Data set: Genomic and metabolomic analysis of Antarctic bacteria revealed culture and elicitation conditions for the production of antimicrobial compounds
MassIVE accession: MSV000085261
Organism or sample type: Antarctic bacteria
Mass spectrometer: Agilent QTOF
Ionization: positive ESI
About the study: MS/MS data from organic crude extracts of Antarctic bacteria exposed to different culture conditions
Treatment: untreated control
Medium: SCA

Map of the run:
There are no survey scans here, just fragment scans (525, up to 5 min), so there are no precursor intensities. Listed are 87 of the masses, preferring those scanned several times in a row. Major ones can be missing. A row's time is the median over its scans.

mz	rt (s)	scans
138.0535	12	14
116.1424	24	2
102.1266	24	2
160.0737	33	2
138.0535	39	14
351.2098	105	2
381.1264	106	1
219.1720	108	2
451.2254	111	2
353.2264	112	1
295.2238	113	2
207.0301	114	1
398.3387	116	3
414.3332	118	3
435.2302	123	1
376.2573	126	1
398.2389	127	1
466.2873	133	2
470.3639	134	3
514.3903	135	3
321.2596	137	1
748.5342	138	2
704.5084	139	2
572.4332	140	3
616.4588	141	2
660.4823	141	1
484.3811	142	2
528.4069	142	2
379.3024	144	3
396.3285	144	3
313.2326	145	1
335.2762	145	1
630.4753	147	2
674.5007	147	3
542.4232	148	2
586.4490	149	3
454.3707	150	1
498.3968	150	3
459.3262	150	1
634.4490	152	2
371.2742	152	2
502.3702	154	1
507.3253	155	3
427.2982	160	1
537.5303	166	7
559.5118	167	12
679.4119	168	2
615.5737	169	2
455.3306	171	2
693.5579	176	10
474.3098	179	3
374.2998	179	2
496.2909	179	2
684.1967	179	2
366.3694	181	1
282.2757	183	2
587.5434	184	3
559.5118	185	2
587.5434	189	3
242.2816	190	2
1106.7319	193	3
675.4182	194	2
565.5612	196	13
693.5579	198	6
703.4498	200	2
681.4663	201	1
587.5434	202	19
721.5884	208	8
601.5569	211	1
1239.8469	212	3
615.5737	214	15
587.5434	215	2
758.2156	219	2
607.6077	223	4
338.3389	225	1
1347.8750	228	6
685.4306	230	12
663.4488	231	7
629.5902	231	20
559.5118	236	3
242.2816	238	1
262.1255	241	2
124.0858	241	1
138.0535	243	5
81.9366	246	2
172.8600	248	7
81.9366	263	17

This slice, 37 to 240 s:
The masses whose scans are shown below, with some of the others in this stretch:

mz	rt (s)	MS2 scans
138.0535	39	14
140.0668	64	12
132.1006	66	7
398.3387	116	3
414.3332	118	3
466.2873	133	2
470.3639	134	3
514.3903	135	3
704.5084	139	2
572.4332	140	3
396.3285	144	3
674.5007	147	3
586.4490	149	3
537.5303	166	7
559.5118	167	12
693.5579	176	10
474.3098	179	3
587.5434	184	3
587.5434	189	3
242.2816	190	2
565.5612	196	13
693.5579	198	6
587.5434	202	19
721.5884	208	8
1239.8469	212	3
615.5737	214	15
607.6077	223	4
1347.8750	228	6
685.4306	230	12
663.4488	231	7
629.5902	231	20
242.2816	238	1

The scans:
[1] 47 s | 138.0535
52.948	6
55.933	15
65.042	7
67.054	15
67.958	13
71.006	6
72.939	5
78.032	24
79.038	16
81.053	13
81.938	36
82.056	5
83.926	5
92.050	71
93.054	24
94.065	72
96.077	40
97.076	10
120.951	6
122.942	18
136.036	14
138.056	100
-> Neutral losses: CO2 to 94.065, C2H4O2 to 78.032. Composition C7H8NO2+; not identified further.

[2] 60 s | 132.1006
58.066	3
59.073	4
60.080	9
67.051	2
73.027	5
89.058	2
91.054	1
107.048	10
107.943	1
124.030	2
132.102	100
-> Neutral losses: C3H9N to 73.027. C6H14NO2+; most likely C6H13NO2 as [M+H]+. No structure assigned. Estimated probability 0.86.

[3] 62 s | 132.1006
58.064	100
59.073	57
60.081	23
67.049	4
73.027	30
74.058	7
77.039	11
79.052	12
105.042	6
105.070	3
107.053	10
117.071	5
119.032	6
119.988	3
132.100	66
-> Neutral losses: C3H9N to 73.027. Low-mass fragments fit 73.027 C3H5O2+, 60.081 C3H10N+, 58.064 C3H8N+. Candidate ion formulas, none certain: C6H14NO2+ 0.59. The first would be C6H13NO2 as [M+H]+. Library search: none.

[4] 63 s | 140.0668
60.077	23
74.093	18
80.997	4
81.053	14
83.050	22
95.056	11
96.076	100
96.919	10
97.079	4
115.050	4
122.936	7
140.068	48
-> Neutral losses: CO2 to 96.076. Best ion formula, uncertain: C5H11NNaO2+. A better scan would help confirm this.

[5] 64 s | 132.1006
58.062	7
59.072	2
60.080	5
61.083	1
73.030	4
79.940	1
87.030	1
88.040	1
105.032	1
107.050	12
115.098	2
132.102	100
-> C6H14NO2+; most likely C6H13NO2 as [M+H]+. No structure assigned.

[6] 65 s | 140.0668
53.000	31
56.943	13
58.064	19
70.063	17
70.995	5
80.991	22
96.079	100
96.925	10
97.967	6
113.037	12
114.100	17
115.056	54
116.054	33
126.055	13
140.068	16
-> Best ion formula, uncertain: C5H11NNaO2+. A better scan would help confirm this. Estimated probability 0.85.

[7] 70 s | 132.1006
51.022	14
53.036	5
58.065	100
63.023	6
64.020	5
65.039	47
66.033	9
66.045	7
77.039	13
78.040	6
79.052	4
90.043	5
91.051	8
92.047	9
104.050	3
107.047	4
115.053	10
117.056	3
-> C6H14NO2+; most likely C6H13NO2 as [M+H]+. No structure assigned. A better scan would help confirm this. Estimated probability 0.82.

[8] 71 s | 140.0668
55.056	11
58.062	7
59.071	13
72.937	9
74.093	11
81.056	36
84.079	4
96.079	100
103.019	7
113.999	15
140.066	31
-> C5H11NNaO2+; most likely C5H11NO2 as [M+Na]+. No structure assigned. A better scan would help confirm this. Estimated probability 0.80.

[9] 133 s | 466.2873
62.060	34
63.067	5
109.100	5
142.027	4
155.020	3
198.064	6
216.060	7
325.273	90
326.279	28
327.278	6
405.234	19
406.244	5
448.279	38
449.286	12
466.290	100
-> Neutral losses: H2O to 448.279. Probably LPE 17:1, C22H44NO7P, as [M+H]+. Estimated probability 0.79.

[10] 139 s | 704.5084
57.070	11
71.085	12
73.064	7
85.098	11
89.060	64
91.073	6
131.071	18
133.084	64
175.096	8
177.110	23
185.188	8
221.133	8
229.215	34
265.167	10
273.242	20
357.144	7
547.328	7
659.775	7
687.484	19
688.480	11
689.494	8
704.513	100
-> C34H74NO13+; most likely C34H70O13 as [M+NH4]+. No structure assigned. Estimated probability 0.91. Class: Organooxygen compounds.
Ranked candidates for C34H70O13 [M+NH4]+:
CCCCCCCCCCOCCOCCOCCOCCOCCOCCOCCOCCOCCOCCOCCOCCO 0.53
none of these 0.47

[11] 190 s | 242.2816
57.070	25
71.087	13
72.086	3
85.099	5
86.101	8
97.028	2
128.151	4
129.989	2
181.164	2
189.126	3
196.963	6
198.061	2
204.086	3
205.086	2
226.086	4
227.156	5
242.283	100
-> Composition C16H36N+; not identified further.

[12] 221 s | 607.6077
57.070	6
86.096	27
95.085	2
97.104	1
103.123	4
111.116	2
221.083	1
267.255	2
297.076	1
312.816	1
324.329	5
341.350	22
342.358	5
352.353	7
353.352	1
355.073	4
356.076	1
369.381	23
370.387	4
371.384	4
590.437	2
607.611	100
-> C39H79N2O2+; most likely C39H78N2O2 as [M+H]+. No structure assigned. Estimated probability 0.87. Class: Fatty Acyls.
Ranked candidates for C39H78N2O2 [M+H]+:
CCCCCCCCCCCCCCCCCC(=O)NCCCCCNC(=O)CCCCCCCCCCCCCCC (in silico) 0.19
none of these 0.81

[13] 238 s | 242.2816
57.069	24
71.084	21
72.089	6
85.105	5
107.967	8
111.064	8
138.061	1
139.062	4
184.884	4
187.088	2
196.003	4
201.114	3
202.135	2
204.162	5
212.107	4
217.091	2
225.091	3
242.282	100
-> Composition C16H36N+; not identified further.

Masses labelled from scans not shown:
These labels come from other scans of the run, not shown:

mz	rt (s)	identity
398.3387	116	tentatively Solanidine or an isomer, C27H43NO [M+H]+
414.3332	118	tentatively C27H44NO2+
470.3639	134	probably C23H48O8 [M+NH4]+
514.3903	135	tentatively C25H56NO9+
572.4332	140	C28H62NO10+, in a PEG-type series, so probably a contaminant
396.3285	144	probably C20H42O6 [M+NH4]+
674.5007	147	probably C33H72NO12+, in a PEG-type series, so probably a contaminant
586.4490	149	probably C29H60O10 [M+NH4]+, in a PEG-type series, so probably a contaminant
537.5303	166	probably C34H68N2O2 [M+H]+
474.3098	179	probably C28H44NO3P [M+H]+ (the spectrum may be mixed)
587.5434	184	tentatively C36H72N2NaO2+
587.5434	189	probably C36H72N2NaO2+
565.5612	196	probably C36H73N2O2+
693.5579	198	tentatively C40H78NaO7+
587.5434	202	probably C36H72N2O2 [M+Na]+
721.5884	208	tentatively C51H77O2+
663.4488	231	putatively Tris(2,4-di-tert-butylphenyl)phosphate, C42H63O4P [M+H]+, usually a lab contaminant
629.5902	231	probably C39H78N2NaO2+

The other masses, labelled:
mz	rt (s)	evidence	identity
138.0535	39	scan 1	probably C7H8NO2+
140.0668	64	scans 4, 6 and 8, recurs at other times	probably C5H11NO2 [M+Na]+ (perhaps background, or a peak's tail)
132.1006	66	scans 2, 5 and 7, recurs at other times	probably C6H13NO2 [M+H]+ (perhaps background, or a peak's tail)
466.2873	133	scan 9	likely LPE 17:1, C22H44NO7P [M+H]+
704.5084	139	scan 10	probably C34H70O13 [M+NH4]+, in a PEG-type series, so probably a contaminant
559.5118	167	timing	probably [M+Na]+ of the molecule that gives 537.5303 (C34H68N2O2)
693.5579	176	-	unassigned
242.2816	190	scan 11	probably C16H36N+
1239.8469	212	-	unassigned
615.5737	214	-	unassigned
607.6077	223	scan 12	probably C39H78N2O2 [M+H]+
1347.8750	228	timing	probably [2M+Na]+ of the molecule that gives 663.4488 (putatively Tris(2,4-di-tert-butylphenyl)phosphate), usually a lab contaminant
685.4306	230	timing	probably [M+Na]+ of the molecule that gives 663.4488 (putatively Tris(2,4-di-tert-butylphenyl)phosphate), usually a lab contaminant
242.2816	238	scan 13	probably C16H36N+

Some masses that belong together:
- At 166 s, 2 masses probably come from one molecule, C34H68N2O2: 537.5303 [M+H]+ and 559.5118 [M+Na]+.
- At 231 s, 3 masses probably come from one molecule, putatively Tris(2,4-di-tert-butylphenyl)phosphate (C42H63O4P), usually a lab contaminant: 663.4488 [M+H]+, 685.4306 [M+Na]+ and 1347.8750 [2M+Na]+.